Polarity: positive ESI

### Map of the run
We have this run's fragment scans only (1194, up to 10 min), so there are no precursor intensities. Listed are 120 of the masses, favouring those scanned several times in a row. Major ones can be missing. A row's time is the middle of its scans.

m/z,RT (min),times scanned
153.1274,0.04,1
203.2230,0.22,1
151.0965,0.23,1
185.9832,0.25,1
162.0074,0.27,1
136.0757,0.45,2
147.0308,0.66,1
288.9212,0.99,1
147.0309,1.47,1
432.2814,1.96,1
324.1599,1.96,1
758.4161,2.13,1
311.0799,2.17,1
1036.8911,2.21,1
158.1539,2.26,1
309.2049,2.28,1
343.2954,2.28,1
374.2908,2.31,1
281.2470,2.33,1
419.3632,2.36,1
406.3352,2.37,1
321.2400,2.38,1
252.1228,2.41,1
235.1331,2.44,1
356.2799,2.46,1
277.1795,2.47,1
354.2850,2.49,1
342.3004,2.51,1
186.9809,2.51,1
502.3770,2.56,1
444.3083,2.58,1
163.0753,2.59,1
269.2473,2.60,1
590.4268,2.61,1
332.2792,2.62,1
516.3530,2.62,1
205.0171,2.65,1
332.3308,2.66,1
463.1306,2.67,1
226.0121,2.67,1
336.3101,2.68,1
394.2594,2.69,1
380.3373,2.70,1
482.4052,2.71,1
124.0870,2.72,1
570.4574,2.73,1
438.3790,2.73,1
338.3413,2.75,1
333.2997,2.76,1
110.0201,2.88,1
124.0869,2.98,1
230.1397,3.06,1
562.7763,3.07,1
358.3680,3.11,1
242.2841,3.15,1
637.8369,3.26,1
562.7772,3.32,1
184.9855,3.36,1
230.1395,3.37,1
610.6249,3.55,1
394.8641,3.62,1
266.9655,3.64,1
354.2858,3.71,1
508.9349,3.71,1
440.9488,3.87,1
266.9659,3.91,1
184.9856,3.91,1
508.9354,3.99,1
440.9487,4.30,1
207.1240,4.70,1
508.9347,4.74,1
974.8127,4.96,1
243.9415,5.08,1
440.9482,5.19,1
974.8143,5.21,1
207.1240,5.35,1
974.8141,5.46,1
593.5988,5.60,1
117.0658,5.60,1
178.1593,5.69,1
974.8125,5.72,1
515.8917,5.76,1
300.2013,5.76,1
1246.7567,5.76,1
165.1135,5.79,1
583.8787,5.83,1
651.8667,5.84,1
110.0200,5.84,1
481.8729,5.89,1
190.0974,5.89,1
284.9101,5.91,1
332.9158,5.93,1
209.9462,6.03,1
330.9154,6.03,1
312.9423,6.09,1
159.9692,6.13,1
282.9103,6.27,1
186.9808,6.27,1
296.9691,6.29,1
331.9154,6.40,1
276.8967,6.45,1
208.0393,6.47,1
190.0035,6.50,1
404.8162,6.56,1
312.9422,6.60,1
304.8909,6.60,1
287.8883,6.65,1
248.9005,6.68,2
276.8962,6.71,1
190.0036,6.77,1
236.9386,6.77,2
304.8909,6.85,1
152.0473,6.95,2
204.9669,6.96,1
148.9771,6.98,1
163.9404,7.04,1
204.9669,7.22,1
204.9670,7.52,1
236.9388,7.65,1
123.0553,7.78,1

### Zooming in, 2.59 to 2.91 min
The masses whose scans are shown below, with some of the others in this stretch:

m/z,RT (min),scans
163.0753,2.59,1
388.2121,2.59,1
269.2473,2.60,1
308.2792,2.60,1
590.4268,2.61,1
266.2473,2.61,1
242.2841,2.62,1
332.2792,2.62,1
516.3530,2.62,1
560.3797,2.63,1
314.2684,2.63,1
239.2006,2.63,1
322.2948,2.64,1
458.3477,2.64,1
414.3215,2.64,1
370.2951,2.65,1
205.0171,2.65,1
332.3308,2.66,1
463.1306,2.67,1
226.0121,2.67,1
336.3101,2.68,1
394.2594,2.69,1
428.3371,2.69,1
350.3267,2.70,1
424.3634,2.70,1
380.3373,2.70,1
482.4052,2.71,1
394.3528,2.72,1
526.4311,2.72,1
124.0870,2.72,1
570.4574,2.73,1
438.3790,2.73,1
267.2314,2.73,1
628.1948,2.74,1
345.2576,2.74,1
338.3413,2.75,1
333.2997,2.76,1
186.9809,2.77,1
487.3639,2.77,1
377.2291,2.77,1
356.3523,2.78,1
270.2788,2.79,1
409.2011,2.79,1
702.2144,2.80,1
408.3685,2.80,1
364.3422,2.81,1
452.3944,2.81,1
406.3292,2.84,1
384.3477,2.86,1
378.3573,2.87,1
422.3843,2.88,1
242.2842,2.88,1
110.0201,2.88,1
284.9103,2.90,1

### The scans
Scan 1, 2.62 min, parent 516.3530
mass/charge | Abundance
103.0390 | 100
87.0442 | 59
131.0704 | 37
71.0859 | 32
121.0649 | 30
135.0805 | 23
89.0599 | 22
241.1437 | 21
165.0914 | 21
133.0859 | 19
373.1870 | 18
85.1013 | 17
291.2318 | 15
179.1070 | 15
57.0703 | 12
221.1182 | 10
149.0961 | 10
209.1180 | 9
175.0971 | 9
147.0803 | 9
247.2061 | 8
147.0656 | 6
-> [M+NH4]+ of C27H46O8; a weak lead is CCCCCCCCCc1ccc(OCCOCCOCCOCCOCCOCC(=O)O)cc1 or something close to it. (p = 0.52).
Fragment ions:
  57.0703: C4H9+
  71.0859: C5H11+
  85.1013: C6H13+
  87.0442: C4H7O2+
  103.0390: C4H7O3+
  121.0649: C8H9O+
  131.0704: C6H11O3+
  135.0805: C9H11O+
  147.0656: C6H11O4+
  147.0803: C10H11O+
  149.0961: C10H13O+
  165.0914: C10H13O2+
  175.0971: C8H15O4+
  179.1070: C11H15O2+
  209.1180: C12H17O3+
  221.1182: C13H17O3+
  241.1437: C13H21O4+
  247.2061: C17H27O+
  291.2318: C19H31O2+
  373.1870: C18H29O8+ (C9H21N lost)
Structure candidates for C27H46O8 [M+NH4]+, most likely first:
  0.36 CCCCCCCCCc1ccc(OCCOCCOCCOCCOCCOCC(=O)O)cc1
  0.08 CCC(C)CCC(CC)c1ccc(OCCOCCOCCOCCOCCOCC(=O)O)cc1
  0.56 not listed

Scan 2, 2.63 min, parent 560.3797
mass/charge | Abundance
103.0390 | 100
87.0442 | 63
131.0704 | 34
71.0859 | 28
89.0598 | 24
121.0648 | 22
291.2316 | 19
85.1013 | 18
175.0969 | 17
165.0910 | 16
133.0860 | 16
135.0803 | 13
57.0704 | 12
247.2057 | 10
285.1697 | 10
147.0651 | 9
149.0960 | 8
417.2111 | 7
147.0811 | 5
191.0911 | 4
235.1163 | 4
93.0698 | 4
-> [M+NH4]+ of C29H50O9; a weak lead is CCCCCCCCCc1ccc(OCCOCCOCCOCCOCCOCCOCC(=O)O)cc1 or something close to it. (p = 0.52).
Fragment ions:
  57.0704: C4H9+
  71.0859: C5H11+
  85.1013: C6H13+
  87.0442: C4H7O2+
  89.0598: C4H9O2+
  103.0390: C4H7O3+
  121.0648: C8H9O+
  131.0704: C6H11O3+
  133.0860: C6H13O3+
  135.0803: C9H11O+
  147.0651: C6H11O4+
  147.0811: C10H11O+
  149.0960: C10H13O+
  165.0910: C10H13O2+
  175.0969: C8H15O4+
  247.2057: C17H27O+
  285.1697: C15H25O5+
  291.2316: C19H31O2+
  417.2111: C20H33O9+ (C9H21N lost)
Structure candidates for C29H50O9 [M+NH4]+, most likely first:
  0.19 CCCCCCCCCc1ccc(OCCOCCOCCOCCOCCOCCOCC(=O)O)cc1
  0.08 CCC(C)CCC(CC)c1ccc(OCCOCCOCCOCCOCCOCCOCC(=O)O)cc1
  0.73 not listed

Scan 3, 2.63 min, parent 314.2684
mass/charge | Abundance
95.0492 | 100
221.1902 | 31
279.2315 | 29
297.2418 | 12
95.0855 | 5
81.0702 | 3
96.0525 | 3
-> Composition C18H36NO3+; not identified further. (p = 1.00).
Fragment ions:
  95.0492: C6H7O+
  95.0855: C7H11+
  221.1902: C15H25O+
  279.2315: C18H31O2+ (H2O + NH3 lost)
  297.2418: C18H33O3+ (NH3 lost)

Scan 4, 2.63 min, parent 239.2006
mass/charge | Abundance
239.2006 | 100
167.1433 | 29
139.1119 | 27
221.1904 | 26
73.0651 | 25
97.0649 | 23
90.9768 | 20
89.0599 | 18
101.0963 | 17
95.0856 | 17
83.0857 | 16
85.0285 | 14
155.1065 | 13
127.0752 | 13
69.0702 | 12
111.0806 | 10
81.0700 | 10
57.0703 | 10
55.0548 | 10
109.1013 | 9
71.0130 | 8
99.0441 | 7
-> Composition C15H27O2+; not identified further. (p = 1.00).
Fragment ions:
  55.0548: C4H7+ (C11H20O2 lost)
  57.0703: C4H9+ (C11H18O2 lost)
  69.0702: C5H9+ (C10H18O2 lost)
  71.0130: C3H3O2+ (C12H24 lost)
  73.0651: C4H9O+ (C11H18O lost)
  81.0700: C6H9+ (C9H18O2 lost)
  83.0857: C6H11+ (C9H16O2 lost)
  85.0285: C4H5O2+ (C11H22 lost)
  95.0856: C7H11+ (C8H16O2 lost)
  97.0649: C6H9O+ (C9H18O lost)
  99.0441: C5H7O2+ (C10H20 lost)
  101.0963: C6H13O+ (C9H14O lost)
  109.1013: C8H13+ (C7H14O2 lost)
  111.0806: C7H11O+ (C8H16O lost)
  127.0752: C7H11O2+ (C8H16 lost)
  139.1119: C9H15O+ (C6H12O lost)
  155.1065: C9H15O2+ (C6H12 lost)
  167.1433: C11H19O+ (C4H8O lost)
  221.1904: C15H25O+ (H2O lost)
  239.2006: C15H27O2+ (precursor)

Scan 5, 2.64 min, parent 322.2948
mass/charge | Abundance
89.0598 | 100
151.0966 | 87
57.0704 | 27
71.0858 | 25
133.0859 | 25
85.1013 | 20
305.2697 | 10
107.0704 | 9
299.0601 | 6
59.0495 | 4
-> Ion C17H40NO4+, likely [M+NH4]+ of C17H36O4; structure open. (p = 0.99). Class: Organooxygen compounds.
Fragment ions:
  57.0704: C4H9+
  59.0495: C3H7O+
  71.0858: C5H11+
  85.1013: C6H13+
  107.0704: C4H11O3+
  151.0966: C6H15O4+ (C11H25N lost)
  305.2697: C17H37O4+ (NH3 lost)
Structure candidates for C17H36O4 [M+NH4]+, most likely first:
  0.56 2-[2-(2-undecoxyethoxy)ethoxy]ethanol, CCCCCCCCCCCOCCOCCOCCO
  0.44 not listed

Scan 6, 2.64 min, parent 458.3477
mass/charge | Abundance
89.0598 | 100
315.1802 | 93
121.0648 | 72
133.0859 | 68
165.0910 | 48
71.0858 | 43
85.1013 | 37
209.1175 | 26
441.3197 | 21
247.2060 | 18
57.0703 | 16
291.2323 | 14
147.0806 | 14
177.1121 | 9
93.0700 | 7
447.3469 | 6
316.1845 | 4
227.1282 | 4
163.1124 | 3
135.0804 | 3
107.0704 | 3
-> Ion C25H48NO6+, likely [M+NH4]+ of C25H44O6; structure open. (p = 0.98). Class: Benzene and substituted derivatives.
Fragment ions:
  57.0703: C4H9+
  71.0858: C5H11+
  85.1013: C6H13+
  93.0700: C7H9+
  121.0648: C8H9O+
  147.0806: C10H11O+
  165.0910: C10H13O2+
  209.1175: C12H17O3+
  247.2060: C17H27O+
  315.1802: C16H27O6+ (C9H21N lost)
  441.3197: C25H45O6+ (NH3 lost)
Structure candidates for C25H44O6 [M+NH4]+, most likely first:
  0.28 CCCCCCC(C)(C)c1ccc(OCCOCCOCCOCCOCCO)cc1
  0.14 CCCCCCCCCc1ccc(OCCOCCOCCOCCOCCO)cc1
  0.58 not listed

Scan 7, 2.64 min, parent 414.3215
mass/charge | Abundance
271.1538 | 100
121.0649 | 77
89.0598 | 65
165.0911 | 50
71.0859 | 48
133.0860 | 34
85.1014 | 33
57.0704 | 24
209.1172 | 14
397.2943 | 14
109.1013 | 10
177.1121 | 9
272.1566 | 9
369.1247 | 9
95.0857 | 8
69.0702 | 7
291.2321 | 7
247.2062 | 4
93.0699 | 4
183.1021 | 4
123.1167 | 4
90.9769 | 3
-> [M+NH4]+ of C23H40O5; a weak lead is nonoxynol 4, CCCCCCCCCc1ccc(OCCOCCOCCOCCO)cc1 or something close to it. (p = 0.51).
Fragment ions:
  57.0704: C4H9+
  69.0702: C5H9+
  71.0859: C5H11+
  85.1014: C6H13+
  95.0857: C7H11+
  109.1013: C8H13+
  121.0649: C8H9O+
  165.0911: C10H13O2+
  209.1172: C12H17O3+
  271.1538: C14H23O5+ (C9H21N lost)
  397.2943: C23H41O5+ (NH3 lost)

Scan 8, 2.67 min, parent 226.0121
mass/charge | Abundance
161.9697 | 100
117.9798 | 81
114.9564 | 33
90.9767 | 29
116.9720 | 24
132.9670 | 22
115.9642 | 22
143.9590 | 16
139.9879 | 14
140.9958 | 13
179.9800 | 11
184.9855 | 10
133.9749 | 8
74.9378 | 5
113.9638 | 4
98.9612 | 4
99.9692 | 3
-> Reads as inorganic or metal-containing ion. (p = 0.80)

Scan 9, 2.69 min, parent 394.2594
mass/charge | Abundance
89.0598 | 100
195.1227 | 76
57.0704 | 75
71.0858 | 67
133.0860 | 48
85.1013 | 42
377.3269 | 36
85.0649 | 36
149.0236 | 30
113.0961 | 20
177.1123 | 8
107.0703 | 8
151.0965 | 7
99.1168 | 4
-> Ion C22H36NO5+, likely [M+NH4]+ of C22H32O5; structure open. (p = 0.81).
Fragment ions:
  57.0704: C4H9+
  71.0858: C5H11+
  85.0649: C5H9O+
  85.1013: C6H13+
  99.1168: C7H15+
  107.0703: C4H11O3+
  113.0961: C7H13O+
  149.0236: C8H5O3+
  151.0965: C6H15O4+
  195.1227: C8H19O5+ (C14H17N lost)

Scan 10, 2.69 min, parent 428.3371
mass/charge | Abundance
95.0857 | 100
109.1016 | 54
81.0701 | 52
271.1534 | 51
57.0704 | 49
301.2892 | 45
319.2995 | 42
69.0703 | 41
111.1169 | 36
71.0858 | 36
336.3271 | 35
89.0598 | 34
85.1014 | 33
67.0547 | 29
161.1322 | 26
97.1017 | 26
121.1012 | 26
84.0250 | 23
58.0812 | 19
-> Composition C24H46NO5+; not identified further. (p = 0.99).
Fragment ions:
  57.0704: C4H9+
  67.0547: C5H7+
  69.0703: C5H9+
  71.0858: C5H11+
  81.0701: C6H9+
  85.1014: C6H13+
  95.0857: C7H11+
  97.1017: C7H13+
  109.1016: C8H13+
  111.1169: C8H15+
  121.1012: C9H13+
  161.1322: C12H17+
  271.1534: C14H23O5+ (C10H23N lost)
  301.2892: C22H37+
  319.2995: C22H39O+ (C2H7NO4 lost)
  336.3271: C22H42NO+ (C2H4O4 lost)

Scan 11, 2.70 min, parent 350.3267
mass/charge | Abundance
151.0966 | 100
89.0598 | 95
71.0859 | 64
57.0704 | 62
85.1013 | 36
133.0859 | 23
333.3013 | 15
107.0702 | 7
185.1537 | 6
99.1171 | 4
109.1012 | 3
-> [M+NH4]+ of C19H40O4; a weak lead is 2-[2-(2-tridecoxyethoxy)ethoxy]ethanol, CCCCCCCCCCCCCOCCOCCOCCO or something close to it. (p = 0.52).
Fragment ions:
  57.0704: C4H9+
  71.0859: C5H11+
  85.1013: C6H13+
  99.1171: C7H15+
  107.0702: C4H11O3+
  151.0966: C6H15O4+ (C13H29N lost)
  185.1537: C11H21O2+
  333.3013: C19H41O4+ (NH3 lost)
Structure candidates for C19H40O4 [M+NH4]+, most likely first:
  0.35 2-[2-(2-tridecoxyethoxy)ethoxy]ethanol, CCCCCCCCCCCCCOCCOCCOCCO
  0.07 2-[2-[2-(11-methyldodecoxy)ethoxy]ethoxy]ethanol, CC(C)CCCCCCCCCCOCCOCCOCCO
  0.58 not listed

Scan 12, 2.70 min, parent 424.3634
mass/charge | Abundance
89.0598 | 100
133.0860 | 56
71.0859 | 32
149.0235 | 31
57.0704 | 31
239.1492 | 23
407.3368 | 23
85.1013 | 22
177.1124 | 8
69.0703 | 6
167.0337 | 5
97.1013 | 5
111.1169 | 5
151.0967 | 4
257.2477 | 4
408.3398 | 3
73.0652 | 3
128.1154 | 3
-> [M+NH4]+ of C22H46O6; a weak lead is Laureth-5, CCCCCCCCCCCCOCCOCCOCCOCCOCCO or something close to it. (p = 0.61).
Fragment ions:
  57.0704: C4H9+
  69.0703: C5H9+
  71.0859: C5H11+
  85.1013: C6H13+
  97.1013: C7H13+
  111.1169: C8H15+
  151.0967: C6H15O4+
  239.1492: C10H23O6+ (C12H27N lost)
  407.3368: C22H47O6+ (NH3 lost)

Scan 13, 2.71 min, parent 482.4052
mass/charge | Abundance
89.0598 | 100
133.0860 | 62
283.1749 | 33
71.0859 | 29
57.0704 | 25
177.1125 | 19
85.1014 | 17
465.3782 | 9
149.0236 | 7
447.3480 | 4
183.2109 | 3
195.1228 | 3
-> Ion C25H56NO7+, likely [M+NH4]+ of C25H52O7; structure open. (p = 0.89).
Fragment ions:
  57.0704: C4H9+
  71.0859: C5H11+
  85.1014: C6H13+
  283.1749: C12H27O7+ (C13H29N lost)
  465.3782: C25H53O7+ (NH3 lost)
Structure candidates for C25H52O7 [M+NH4]+, most likely first:
  0.28 CCCCCCCCCCCCCOCCOCCOCCOCCOCCOCCO
  0.06 CCCCCCCCCCCC(C)OCCOCCOCCOCCOCCOCCO (in silico)
  0.66 not listed

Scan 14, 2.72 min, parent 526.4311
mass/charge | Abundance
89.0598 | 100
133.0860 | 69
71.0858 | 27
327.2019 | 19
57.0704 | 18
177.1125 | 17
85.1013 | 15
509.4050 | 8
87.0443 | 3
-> [M+NH4]+ of C27H56O8; probably CCCCCCCCCCCCCOCCOCCOCCOCCOCCOCCOCCO or a near isomer. (p = 0.70).
Fragment ions:
  57.0704: C4H9+
  71.0858: C5H11+
  85.1013: C6H13+
  327.2019: C14H31O8+ (C13H29N lost)
  509.4050: C27H57O8+ (NH3 lost)

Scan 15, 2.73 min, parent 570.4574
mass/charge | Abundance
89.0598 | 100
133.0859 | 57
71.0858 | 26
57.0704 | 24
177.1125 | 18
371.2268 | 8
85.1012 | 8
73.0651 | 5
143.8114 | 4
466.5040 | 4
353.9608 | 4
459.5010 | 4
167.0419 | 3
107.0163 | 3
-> [M+NH4]+ of C29H60O9; a weak lead is CCCCCCCCCCCCCOCCOCCOCCOCCOCCOCCOCCOCCO or something close to it. (p = 0.53).
Fragment ions:
  57.0704: C4H9+
  71.0858: C5H11+
  73.0651: C4H9O+
  85.1012: C6H13+
  89.0598: C4H9O2+
  133.0859: C6H13O3+
  177.1125: C8H17O4+
  371.2268: C16H35O9+ (C13H29N lost)
Structure candidates for C29H60O9 [M+NH4]+, most likely first:
  0.45 CCCCCCCCCCCCCOCCOCCOCCOCCOCCOCCOCCOCCO
  0.05 CC(C)CCCCCCCCCCOCCOCCOCCOCCOCCOCCOCCOCCO
  0.04 CCCCCCCCCCCC(C)OCCOCCOCCOCCOCCOCCOCCOCCO
  0.46 not listed

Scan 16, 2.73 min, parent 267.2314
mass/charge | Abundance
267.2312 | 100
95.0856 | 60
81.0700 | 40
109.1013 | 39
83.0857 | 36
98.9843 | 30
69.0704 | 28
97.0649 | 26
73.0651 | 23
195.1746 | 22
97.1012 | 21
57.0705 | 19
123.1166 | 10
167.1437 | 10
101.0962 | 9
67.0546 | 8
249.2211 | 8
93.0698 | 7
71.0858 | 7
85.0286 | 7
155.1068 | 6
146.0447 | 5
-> Composition C17H31O2+; not identified further. (p = 0.98).
Fragment ions:
  57.0705: C4H9+
  67.0546: C5H7+
  69.0704: C5H9+ (C12H22O2 lost)
  71.0858: C5H11+ (C12H20O2 lost)
  73.0651: C4H9O+ (C13H22O lost)
  81.0700: C6H9+ (C11H22O2 lost)
  83.0857: C6H11+ (C11H20O2 lost)
  85.0286: C4H5O2+ (C13H26 lost)
  93.0698: C7H9+ (C10H22O2 lost)
  95.0856: C7H11+ (C10H20O2 lost)
  97.0649: C6H9O+ (C11H22O lost)
  97.1012: C7H13+ (C10H18O2 lost)
  101.0962: C6H13O+ (C11H18O lost)
  109.1013: C8H13+ (C9H18O2 lost)
  123.1166: C9H15+ (C8H16O2 lost)
  155.1068: C9H15O2+ (C8H16 lost)
  167.1437: C11H19O+ (C6H12O lost)
  195.1746: C13H23O+ (C4H8O lost)
  249.2211: C17H29O+ (H2O lost)
  267.2312: C17H31O2+ (precursor)

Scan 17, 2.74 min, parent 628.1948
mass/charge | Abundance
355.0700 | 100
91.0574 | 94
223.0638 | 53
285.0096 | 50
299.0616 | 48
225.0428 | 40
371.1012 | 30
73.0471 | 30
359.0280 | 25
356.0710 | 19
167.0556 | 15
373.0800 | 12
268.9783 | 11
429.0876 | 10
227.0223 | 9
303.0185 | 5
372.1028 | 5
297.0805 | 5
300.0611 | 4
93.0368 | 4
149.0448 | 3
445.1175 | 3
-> Reads as siloxane background ion. (p = 0.95)

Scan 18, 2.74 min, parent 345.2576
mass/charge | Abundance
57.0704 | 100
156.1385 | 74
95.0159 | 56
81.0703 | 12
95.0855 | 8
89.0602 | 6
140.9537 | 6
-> Tentative composition C17H34N3O4+. The selected precursor is its M+1 isotope peak. (p = 0.61)

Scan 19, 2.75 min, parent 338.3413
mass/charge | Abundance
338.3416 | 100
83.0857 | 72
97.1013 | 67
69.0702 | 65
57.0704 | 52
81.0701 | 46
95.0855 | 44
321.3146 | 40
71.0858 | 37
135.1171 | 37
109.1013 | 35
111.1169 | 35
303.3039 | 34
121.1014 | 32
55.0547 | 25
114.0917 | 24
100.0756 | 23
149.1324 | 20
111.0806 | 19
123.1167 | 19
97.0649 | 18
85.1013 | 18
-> Composition C22H44NO+; not identified further. (p = 1.00).
Fragment ions:
  55.0547: C4H7+
  57.0704: C4H9+
  69.0702: C5H9+
  71.0858: C5H11+
  81.0701: C6H9+
  83.0857: C6H11+
  85.1013: C6H13+
  95.0855: C7H11+
  97.0649: C6H9O+
  97.1013: C7H13+
  100.0756: C5H10NO+
  109.1013: C8H13+
  111.0806: C7H11O+
  111.1169: C8H15+
  114.0917: C6H12NO+
  121.1014: C9H13+
  123.1167: C9H15+
  135.1171: C10H15+
  149.1324: C11H17+
  303.3039: C22H39+ (H2O + NH3 lost)
  321.3146: C22H41O+ (NH3 lost)
  338.3416: C22H44NO+ (precursor)

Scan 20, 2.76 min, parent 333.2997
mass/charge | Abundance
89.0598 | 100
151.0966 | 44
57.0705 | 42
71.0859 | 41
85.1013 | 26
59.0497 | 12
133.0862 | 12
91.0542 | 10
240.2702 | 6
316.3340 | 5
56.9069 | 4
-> Appears at about the same time as scan 11, and together they fit one molecule, C19H40O4, as [M+NH4]+ there and [M+H]+ here. The ion is then C19H41O4+.
Fragment ions:
  57.0705: C4H9+
  59.0497: C3H7O+
  71.0859: C5H11+
  85.1013: C6H13+
  91.0542: C7H7+
  151.0966: C6H15O4+ (C13H26 lost)

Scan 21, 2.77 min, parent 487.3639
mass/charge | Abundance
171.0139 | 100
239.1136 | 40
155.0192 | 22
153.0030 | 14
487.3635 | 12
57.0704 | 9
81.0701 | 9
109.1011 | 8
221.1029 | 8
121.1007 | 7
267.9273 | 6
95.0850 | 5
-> No annotation.

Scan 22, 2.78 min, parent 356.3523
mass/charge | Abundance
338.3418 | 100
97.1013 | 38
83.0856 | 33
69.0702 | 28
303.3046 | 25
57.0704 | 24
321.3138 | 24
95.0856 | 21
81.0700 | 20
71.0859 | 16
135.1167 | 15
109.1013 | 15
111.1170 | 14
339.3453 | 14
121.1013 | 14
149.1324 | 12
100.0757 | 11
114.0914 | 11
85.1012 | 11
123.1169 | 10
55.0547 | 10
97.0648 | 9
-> Composition C22H46NO2+; not identified further. (p = 1.00).
Fragment ions:
  55.0547: C4H7+
  57.0704: C4H9+
  69.0702: C5H9+
  71.0859: C5H11+
  81.0700: C6H9+
  83.0856: C6H11+
  85.1012: C6H13+
  95.0856: C7H11+
  97.0648: C6H9O+
  97.1013: C7H13+
  100.0757: C5H10NO+
  109.1013: C8H13+
  111.1170: C8H15+
  114.0914: C6H12NO+
  121.1013: C9H13+
  123.1169: C9H15+
  135.1167: C10H15+
  149.1324: C11H17+
  303.3046: C22H39+ (2 H2O + NH3 lost)
  321.3138: C22H41O+ (H2O + NH3 lost)
  338.3418: C22H44NO+ (H2O lost)

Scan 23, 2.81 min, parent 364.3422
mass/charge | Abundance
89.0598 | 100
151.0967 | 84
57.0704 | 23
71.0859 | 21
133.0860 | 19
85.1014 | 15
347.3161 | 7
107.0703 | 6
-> Ion C20H46NO4+, likely [M+NH4]+ of C20H42O4; structure open. (p = 0.96). Class: Organooxygen compounds.
Fragment ions:
  57.0704: C4H9+
  71.0859: C5H11+
  85.1014: C6H13+
  107.0703: C4H11O3+
  151.0967: C6H15O4+
  347.3161: C20H43O4+ (NH3 lost)
Structure candidates for C20H42O4 [M+NH4]+, most likely first:
  0.56 2-[2-(2-tetradecoxyethoxy)ethoxy]ethanol, CCCCCCCCCCCCCCOCCOCCOCCO
  0.44 not listed

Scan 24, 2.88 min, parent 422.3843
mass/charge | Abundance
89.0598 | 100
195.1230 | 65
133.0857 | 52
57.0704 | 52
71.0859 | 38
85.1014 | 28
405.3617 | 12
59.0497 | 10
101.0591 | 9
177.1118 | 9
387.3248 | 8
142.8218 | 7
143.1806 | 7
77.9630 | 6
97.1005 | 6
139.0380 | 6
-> Ion C23H52NO5+, likely [M+NH4]+ of C23H48O5; structure open. (p = 0.96).
Fragment ions:
  57.0704: C4H9+
  59.0497: C3H7O+
  71.0859: C5H11+
  85.1014: C6H13+
  97.1005: C7H13+
  101.0591: C5H9O2+
  195.1230: C8H19O5+
Structure candidates for C23H48O5 [M+NH4]+, most likely first:
  0.54 2-[2-[2-(2-pentadecoxyethoxy)ethoxy]ethoxy]ethanol, CCCCCCCCCCCCCCCOCCOCCOCCOCCO
  0.46 not listed

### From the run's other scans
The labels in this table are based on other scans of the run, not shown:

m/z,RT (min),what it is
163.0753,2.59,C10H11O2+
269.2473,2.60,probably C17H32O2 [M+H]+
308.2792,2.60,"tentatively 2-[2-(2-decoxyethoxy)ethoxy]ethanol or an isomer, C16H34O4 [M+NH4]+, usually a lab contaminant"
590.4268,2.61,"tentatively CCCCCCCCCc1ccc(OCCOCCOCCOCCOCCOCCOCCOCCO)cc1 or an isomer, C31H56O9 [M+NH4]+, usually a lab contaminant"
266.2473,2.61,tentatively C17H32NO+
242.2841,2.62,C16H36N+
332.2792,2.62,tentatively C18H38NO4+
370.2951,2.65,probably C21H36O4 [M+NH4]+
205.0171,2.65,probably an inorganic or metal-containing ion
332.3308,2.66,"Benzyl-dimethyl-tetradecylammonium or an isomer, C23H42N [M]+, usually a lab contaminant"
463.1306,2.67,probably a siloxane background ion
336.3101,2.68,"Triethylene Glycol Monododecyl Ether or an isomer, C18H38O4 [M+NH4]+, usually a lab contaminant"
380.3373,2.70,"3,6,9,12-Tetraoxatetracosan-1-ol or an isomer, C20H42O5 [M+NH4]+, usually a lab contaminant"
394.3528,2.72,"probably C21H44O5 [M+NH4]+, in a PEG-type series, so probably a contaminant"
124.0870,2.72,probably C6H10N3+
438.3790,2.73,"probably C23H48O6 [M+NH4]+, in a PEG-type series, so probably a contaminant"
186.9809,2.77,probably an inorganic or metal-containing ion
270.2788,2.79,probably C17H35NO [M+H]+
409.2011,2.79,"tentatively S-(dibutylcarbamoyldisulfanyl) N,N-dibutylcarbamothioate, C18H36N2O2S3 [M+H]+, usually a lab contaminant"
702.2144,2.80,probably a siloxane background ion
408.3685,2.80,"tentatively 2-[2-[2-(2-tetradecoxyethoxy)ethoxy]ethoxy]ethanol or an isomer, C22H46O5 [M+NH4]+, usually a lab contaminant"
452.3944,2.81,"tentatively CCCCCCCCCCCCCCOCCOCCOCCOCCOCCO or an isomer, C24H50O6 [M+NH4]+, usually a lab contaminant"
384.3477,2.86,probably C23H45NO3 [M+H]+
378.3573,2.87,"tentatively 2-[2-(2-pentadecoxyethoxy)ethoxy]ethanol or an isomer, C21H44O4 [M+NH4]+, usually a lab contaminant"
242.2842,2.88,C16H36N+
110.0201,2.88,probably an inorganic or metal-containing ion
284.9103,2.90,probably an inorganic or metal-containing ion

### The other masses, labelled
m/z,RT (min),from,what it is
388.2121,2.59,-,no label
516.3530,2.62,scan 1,"tentatively CCCCCCCCCc1ccc(OCCOCCOCCOCCOCCOCC(=O)O)cc1 or an isomer, C27H46O8 [M+NH4]+, usually a lab contaminant"
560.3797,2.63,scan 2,"tentatively CCCCCCCCCc1ccc(OCCOCCOCCOCCOCCOCCOCC(=O)O)cc1 or an isomer, C29H50O9 [M+NH4]+, usually a lab contaminant"
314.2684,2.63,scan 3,C18H36NO3+
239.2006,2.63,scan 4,C15H27O2+
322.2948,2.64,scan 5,probably C17H36O4 [M+NH4]+
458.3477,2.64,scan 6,probably C25H44O6 [M+NH4]+
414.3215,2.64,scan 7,"tentatively nonoxynol 4 or an isomer, C23H40O5 [M+NH4]+, usually a lab contaminant"
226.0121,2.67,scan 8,probably an inorganic or metal-containing ion
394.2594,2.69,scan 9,probably C22H32O5 [M+NH4]+
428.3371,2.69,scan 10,C24H46NO5+
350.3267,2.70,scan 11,"tentatively 2-[2-(2-tridecoxyethoxy)ethoxy]ethanol or an isomer, C19H40O4 [M+NH4]+, usually a lab contaminant"
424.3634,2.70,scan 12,"tentatively Laureth-5 or an isomer, C22H46O6 [M+NH4]+, usually a lab contaminant"
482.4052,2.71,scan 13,"probably C25H52O7 [M+NH4]+, in a PEG-type series, so probably a contaminant"
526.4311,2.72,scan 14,"likely CCCCCCCCCCCCCOCCOCCOCCOCCOCCOCCOCCO or an isomer, C27H56O8 [M+NH4]+, usually a lab contaminant"
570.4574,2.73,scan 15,"tentatively CCCCCCCCCCCCCOCCOCCOCCOCCOCCOCCOCCOCCO or an isomer, C29H60O9 [M+NH4]+, usually a lab contaminant"
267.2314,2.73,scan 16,C17H31O2+
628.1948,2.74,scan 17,probably a siloxane background ion
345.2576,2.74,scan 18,perhaps an isotope peak of C17H34N3O4+
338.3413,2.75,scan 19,C22H44NO+
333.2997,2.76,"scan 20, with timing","probably [M+H]+ of the molecule that gives 350.3267 (tentatively 2-[2-(2-tridecoxyethoxy)ethoxy]ethanol or an isomer), usually a lab contaminant"
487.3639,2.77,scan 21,no label
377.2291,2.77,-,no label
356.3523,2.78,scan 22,C22H46NO2+
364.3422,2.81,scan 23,probably C20H42O4 [M+NH4]+
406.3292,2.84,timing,probably [M+Na]+ of the molecule that gives 384.3477 (C23H45NO3)
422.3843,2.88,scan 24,probably C23H48O5 [M+NH4]+

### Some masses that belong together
- At 2.70 min, 2 masses probably come from one molecule, tentatively 2-[2-(2-tridecoxyethoxy)ethoxy]ethanol or an isomer (C19H40O4), usually a lab contaminant: 350.3267 [M+NH4]+ and 333.2997 [M+H]+.
- At 2.86 min, 2 masses probably come from one molecule, C23H45NO3: 384.3477 [M+H]+ and 406.3292 [M+Na]+.